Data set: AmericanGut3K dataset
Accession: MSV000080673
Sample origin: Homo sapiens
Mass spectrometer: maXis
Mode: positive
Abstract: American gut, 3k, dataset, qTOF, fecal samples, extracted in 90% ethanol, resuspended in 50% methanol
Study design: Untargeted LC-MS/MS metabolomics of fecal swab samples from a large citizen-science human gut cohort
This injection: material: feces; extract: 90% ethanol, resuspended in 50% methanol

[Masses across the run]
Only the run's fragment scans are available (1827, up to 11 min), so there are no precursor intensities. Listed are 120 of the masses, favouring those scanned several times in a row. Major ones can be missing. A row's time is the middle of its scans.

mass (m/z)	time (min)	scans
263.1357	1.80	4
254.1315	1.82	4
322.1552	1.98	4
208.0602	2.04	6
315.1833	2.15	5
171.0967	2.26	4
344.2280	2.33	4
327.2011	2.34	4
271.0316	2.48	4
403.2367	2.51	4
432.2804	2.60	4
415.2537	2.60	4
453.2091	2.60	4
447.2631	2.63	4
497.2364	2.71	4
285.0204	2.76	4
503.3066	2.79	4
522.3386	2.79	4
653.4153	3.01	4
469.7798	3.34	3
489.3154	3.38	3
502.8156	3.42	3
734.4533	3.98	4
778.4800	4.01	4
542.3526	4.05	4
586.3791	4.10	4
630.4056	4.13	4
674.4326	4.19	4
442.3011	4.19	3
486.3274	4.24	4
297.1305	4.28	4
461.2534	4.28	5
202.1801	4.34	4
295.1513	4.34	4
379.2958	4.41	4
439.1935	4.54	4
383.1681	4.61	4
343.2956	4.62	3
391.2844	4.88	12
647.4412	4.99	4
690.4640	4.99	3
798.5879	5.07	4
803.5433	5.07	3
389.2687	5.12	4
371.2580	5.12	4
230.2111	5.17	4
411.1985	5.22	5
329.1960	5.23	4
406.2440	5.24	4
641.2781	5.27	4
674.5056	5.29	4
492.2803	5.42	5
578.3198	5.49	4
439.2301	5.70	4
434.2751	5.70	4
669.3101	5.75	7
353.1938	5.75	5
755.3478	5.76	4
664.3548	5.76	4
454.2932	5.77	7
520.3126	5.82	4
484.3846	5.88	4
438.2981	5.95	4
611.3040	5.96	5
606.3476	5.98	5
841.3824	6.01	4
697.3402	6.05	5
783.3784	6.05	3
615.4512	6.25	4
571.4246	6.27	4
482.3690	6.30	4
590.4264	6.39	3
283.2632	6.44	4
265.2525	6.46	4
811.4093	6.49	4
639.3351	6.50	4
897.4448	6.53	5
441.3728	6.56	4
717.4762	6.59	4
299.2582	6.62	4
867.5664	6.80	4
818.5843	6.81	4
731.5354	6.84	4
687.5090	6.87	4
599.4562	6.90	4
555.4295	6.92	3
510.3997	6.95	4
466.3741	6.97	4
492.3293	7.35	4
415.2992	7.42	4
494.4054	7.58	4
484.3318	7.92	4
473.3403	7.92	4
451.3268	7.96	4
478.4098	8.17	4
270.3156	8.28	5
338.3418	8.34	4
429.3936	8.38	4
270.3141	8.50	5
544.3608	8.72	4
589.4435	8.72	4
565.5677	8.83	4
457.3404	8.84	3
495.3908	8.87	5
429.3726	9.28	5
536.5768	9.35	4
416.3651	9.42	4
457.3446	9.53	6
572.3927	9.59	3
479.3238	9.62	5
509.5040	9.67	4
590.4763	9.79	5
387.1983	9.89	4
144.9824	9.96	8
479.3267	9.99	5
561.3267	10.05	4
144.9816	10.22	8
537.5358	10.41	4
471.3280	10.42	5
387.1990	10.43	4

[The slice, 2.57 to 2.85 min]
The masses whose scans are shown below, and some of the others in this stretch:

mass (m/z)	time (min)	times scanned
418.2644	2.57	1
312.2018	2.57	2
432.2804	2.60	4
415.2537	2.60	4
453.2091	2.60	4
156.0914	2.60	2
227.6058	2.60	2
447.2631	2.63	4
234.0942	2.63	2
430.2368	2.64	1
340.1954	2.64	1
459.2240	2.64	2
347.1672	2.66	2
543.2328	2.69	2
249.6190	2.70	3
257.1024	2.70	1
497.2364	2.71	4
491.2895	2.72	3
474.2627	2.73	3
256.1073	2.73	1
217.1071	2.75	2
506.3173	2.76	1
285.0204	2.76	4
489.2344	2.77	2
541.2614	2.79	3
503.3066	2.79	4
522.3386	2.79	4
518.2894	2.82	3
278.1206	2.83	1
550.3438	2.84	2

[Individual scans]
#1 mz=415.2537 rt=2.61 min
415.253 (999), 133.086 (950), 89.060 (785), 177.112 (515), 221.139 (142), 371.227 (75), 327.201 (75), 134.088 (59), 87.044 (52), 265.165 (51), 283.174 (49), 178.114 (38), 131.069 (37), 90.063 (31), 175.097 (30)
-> [M+H]+ of Nonaethylene glycol (C18H38O10); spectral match. OCCOCCOCCOCCOCCOCCOCCOCCOCCO. Compound class: Organooxygen compounds.
Peak assignments:
415.253 = C18H39O10+ precursor
371.227 = C16H35O9+
327.201 = C14H31O8+ (piece *OCCOCCOCCOCCOCCOCCOCCO)
283.174 = C12H27O7+ (piece *OCCOCCOCCOCCOCCOCCO)
265.165 = C12H25O6+ (piece *CCOCCOCCOCCOCCOCCO)
221.139 = C10H21O5+ (piece *CCOCCOCCOCCOCCO)
175.097 = C8H15O4+
131.069 = C6H11O3+
89.060 = C4H9O2+ (piece *CCOCCO)
87.044 = C4H7O2+

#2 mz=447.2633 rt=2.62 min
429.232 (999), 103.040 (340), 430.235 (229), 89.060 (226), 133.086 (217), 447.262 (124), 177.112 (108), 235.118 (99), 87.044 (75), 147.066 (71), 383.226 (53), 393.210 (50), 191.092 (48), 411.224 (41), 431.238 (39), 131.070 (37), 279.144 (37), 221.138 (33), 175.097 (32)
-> Fragments with one fitting formula: 103.040 C4H7O3+, 89.060 C4H9O2+, 87.044 C4H7O2+. Commonly read as 89.060 (polyethylene glycol unit), though other structures fit.

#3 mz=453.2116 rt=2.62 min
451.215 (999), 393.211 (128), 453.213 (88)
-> Appears at about the same time as scan 1, and the two masses fit one molecule, C18H38O10, as [M+H]+ there and [M+K]+ here. The ion is then C18H38KO10+.

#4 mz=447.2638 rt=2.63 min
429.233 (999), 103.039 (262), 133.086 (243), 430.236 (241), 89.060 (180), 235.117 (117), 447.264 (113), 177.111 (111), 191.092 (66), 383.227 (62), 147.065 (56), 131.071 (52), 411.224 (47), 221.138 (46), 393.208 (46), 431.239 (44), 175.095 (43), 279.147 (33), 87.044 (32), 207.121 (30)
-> Fragments with one fitting formula: 131.071 C6H11O3+, 103.039 C4H7O3+, 89.060 C4H9O2+. Commonly read as 89.060 (polyethylene glycol unit), though other structures fit.

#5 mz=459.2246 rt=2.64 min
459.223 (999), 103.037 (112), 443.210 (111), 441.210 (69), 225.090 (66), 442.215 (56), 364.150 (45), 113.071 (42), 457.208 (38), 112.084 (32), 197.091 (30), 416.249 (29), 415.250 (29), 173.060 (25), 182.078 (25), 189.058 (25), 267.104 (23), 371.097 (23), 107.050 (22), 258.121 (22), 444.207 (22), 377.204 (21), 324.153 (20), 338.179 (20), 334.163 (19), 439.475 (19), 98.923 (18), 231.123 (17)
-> Fragments with one fitting formula: 113.071 C5H9N2O+, 107.050 C7H7O+.

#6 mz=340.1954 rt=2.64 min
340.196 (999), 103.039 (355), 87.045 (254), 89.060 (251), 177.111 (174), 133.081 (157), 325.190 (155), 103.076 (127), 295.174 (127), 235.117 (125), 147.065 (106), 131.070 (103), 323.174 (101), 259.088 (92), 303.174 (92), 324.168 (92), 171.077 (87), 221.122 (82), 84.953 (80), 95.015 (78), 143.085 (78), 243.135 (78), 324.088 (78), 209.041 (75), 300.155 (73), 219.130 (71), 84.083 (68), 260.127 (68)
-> Best ion formula, uncertain: C14H30NO8+. A better scan would help confirm this.

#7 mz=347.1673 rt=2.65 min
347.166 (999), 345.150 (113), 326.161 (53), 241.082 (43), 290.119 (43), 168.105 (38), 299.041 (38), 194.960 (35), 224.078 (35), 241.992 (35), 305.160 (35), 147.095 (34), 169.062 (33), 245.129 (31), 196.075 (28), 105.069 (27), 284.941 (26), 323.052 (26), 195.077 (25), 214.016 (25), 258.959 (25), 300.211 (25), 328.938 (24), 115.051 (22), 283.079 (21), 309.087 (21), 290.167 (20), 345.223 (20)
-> Best ion formula, uncertain: C14H28NaO8+. This ion alone may not settle the call.

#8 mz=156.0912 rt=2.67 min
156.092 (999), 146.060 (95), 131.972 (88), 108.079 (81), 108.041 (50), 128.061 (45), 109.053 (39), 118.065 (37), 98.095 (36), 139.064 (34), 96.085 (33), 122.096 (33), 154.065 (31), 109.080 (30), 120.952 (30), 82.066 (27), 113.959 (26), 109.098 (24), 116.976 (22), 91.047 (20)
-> Neutral losses: NH3 to 139.064, C2H4 to 128.061. Fragments with one fitting formula: 82.066 C5H8N+.

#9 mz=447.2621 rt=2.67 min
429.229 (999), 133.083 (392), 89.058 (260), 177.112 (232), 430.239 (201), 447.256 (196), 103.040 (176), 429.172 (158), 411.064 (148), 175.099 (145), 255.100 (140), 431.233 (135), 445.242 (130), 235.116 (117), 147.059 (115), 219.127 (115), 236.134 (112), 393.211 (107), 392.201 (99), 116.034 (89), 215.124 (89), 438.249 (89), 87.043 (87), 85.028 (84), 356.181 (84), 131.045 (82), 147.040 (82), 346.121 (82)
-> Fragments with one fitting formula: 116.034 C4H6NO3+, 103.040 C4H7O3+, 87.043 C4H7O2+, 85.028 C4H5O2+. Tentative formulas, best first: C20H39N4O5S+ 0.27.

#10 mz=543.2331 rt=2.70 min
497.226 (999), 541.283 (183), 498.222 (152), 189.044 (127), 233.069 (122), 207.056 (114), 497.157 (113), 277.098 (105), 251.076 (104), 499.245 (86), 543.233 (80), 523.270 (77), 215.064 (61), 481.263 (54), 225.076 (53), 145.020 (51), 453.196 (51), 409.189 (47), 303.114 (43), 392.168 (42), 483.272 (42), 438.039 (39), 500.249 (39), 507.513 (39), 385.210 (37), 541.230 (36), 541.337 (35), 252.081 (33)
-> Neutral losses: CH2O2 to 497.226. Tentative formulas, best first: C28H35N2O9+ 0.57. Top candidate: [M+H]+ of C28H34N2O9. Assuming C28H35N2O9+: fragment formulas: 499.245 C27H35N2O7+, 497.226 C27H33N2O7+, 409.189 C27H25N2O2+, 392.168 C20H26NO7+, 277.098 C17H13N2O2+, 251.076 C9H15O8+, 225.076 C11H13O5+, 215.064 C8H11N2O5+, 207.056 C13H7N2O+.

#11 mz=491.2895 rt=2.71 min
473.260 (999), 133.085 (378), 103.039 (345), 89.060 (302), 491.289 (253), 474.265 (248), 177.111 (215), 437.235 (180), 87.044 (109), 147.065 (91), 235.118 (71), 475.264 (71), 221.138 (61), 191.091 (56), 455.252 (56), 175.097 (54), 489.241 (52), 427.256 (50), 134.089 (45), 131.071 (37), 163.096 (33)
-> Best ion formula, uncertain: C28H44O5P+. The call may need more than this one scan.

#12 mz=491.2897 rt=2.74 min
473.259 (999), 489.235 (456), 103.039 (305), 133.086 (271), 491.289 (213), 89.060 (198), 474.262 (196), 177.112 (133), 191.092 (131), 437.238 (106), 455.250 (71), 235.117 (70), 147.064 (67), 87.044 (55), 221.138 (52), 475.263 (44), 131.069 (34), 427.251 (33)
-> Best ion formula, uncertain: C28H44O5P+. The call may need more than this one scan.

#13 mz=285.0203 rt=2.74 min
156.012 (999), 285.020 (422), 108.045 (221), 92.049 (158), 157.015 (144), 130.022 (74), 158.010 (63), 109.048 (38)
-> [M+H]+ of C10H9ClN4O2S, probably Sulfachloropyridazine, Nc1ccc(S(=O)(=O)Nc2ccc(Cl)nn2)cc1. (p = 0.87). Likely class: Benzene and substituted derivatives.
Peak assignments:
285.020 = C10H10ClN4O2S+ precursor
158.010 = C5H5ClN3O+
156.012 = C6H6NO2S+ (piece *S(=O)(=O)c1ccc(N)cc1)
108.045 = C6H6NO+
92.049 = C6H6N+ (piece *c1ccc(N)cc1)
Possible structures for C10H9ClN4O2S [M+H]+ (probability):
Sulfachloropyridazine, Nc1ccc(S(=O)(=O)Nc2ccc(Cl)nn2)cc1 87%
Sulfaclozine, Nc1ccc(S(=O)(=O)Nc2cncc(Cl)n2)cc1 4%
other 9%

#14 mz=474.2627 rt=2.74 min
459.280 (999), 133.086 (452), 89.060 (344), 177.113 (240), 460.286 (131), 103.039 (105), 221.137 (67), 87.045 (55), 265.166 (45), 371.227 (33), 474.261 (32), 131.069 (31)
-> Fragments with one fitting formula: 103.039 C4H7O3+, 89.060 C4H9O2+, 87.045 C4H7O2+. Commonly read as 89.060 (polyethylene glycol unit), though other structures fit.

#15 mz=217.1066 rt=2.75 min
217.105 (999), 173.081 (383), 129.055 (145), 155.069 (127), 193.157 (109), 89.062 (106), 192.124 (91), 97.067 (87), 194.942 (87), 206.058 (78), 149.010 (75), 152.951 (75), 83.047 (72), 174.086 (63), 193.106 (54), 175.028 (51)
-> Ion formula C10H17O5+; adduct and structure open. A better scan would help confirm this.

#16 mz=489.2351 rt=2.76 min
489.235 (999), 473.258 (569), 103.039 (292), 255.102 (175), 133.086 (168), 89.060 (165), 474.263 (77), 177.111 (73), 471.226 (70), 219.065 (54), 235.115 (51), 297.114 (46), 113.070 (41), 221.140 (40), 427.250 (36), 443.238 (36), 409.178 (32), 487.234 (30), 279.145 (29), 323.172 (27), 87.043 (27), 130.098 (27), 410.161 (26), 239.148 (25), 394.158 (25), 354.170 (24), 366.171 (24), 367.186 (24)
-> Neutral losses: H2O to 471.226. Fragments with one fitting formula: 113.070 C5H9N2O+, 103.039 C4H7O3+, 89.060 C4H9O2+. Commonly read as 89.060 (polyethylene glycol unit), though other structures fit.

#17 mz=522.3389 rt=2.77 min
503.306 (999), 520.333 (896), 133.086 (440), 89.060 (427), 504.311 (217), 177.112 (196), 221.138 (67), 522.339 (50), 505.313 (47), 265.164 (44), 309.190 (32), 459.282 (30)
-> Fragments with one fitting formula: 89.060 C4H9O2+. Commonly read as 89.060 (polyethylene glycol unit), though other structures fit.

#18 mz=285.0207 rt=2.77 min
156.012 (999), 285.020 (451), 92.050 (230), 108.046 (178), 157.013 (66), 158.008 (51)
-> [M+H]+ of C10H9ClN4O2S, probably Sulfachloropyridazine, Nc1ccc(S(=O)(=O)Nc2ccc(Cl)nn2)cc1. (p = 0.90). Likely class: Benzene and substituted derivatives.
Peak assignments:
285.020 = C10H10ClN4O2S+ precursor
156.012 = C6H6NO2S+ (piece *S(=O)(=O)c1ccc(N)cc1)
92.050 = C6H6N+ (piece *c1ccc(N)cc1)
Possible structures for C10H9ClN4O2S [M+H]+ (probability):
Sulfachloropyridazine, Nc1ccc(S(=O)(=O)Nc2ccc(Cl)nn2)cc1 90%
Sulfaclozine, Nc1ccc(S(=O)(=O)Nc2cncc(Cl)n2)cc1 4%
other 6%

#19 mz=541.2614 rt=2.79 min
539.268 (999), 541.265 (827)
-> Best ion formula, uncertain: C22H46KO12+. This ion alone may not settle the call.

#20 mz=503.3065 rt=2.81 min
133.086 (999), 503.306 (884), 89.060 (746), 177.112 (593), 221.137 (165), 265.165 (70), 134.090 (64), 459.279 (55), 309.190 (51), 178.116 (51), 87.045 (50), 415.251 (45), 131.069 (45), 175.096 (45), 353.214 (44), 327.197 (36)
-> Neutral formula C22H46O12 ([M+H]+); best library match undecaethylene glycol, SMILES OCCOCCOCCOCCOCCOCCOCCOCCOCCOCCOCCO. (Organic oxygen compounds / Organooxygen compounds).
Peak assignments:
503.306 = C22H47O12+ precursor
265.165 = C12H25O6+ (piece *CCOCCOCCOCCOCCOCCO)
221.137 = C10H21O5+ (piece *CCOCCOCCOCCOCCO)
175.096 = C8H15O4+
131.069 = C6H11O3+
89.060 = C4H9O2+ (piece *CCOCCO)
87.045 = C4H7O2+

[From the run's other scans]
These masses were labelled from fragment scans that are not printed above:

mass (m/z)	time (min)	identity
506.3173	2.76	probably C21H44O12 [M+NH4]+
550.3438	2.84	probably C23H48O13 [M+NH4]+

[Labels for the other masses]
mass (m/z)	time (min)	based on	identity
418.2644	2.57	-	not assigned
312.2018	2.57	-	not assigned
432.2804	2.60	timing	probably [M+NH4]+ of the molecule that gives 415.2537 (putatively Nonaethylene glycol), usually a lab contaminant
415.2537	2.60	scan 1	putatively Nonaethylene glycol, C18H38O10 [M+H]+, usually a lab contaminant
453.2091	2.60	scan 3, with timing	probably [M+K]+ of the molecule that gives 415.2537 (putatively Nonaethylene glycol), usually a lab contaminant
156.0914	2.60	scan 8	not assigned
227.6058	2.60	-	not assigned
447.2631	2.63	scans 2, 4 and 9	not assigned
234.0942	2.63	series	probably a PEG-type polymer or detergent, one of a series 44.026 Da apart in neutral mass
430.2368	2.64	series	probably a PEG-type polymer or detergent, one of a series 44.026 Da apart in neutral mass
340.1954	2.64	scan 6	tentatively C14H30NO8+
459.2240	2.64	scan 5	not assigned
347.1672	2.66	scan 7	tentatively C14H28NaO8+
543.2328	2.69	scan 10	not assigned
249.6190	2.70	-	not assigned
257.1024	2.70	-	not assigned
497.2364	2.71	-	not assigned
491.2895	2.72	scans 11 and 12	tentatively C28H44O5P+
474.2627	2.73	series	probably a PEG-type polymer or detergent, one of a series 44.026 Da apart in neutral mass
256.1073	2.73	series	probably a PEG-type polymer or detergent, one of a series 44.026 Da apart in neutral mass
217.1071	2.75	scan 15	probably C10H17O5+
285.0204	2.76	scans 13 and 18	likely Sulfachloropyridazine, C10H9ClN4O2S [M+H]+, often an added standard
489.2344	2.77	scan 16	not assigned
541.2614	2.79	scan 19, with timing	probably [M+K]+ of the molecule that gives 503.3066 (putatively undecaethylene glycol), usually a lab contaminant
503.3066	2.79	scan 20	putatively undecaethylene glycol, C22H46O12 [M+H]+, usually a lab contaminant
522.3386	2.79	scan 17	not assigned
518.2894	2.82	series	probably a PEG-type polymer or detergent, one of a series 44.026 Da apart in neutral mass
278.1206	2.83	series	probably a PEG-type polymer or detergent, one of a series 44.026 Da apart in neutral mass

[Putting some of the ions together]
- At 2.60 min, 3 masses probably come from one molecule, putatively Nonaethylene glycol (C18H38O10), usually a lab contaminant: 415.2537 [M+H]+, 432.2804 [M+NH4]+ and 453.2091 [M+K]+.
- At 2.79 min, 2 masses probably come from one molecule, putatively undecaethylene glycol (C22H46O12), usually a lab contaminant: 503.3066 [M+H]+ and 541.2614 [M+K]+.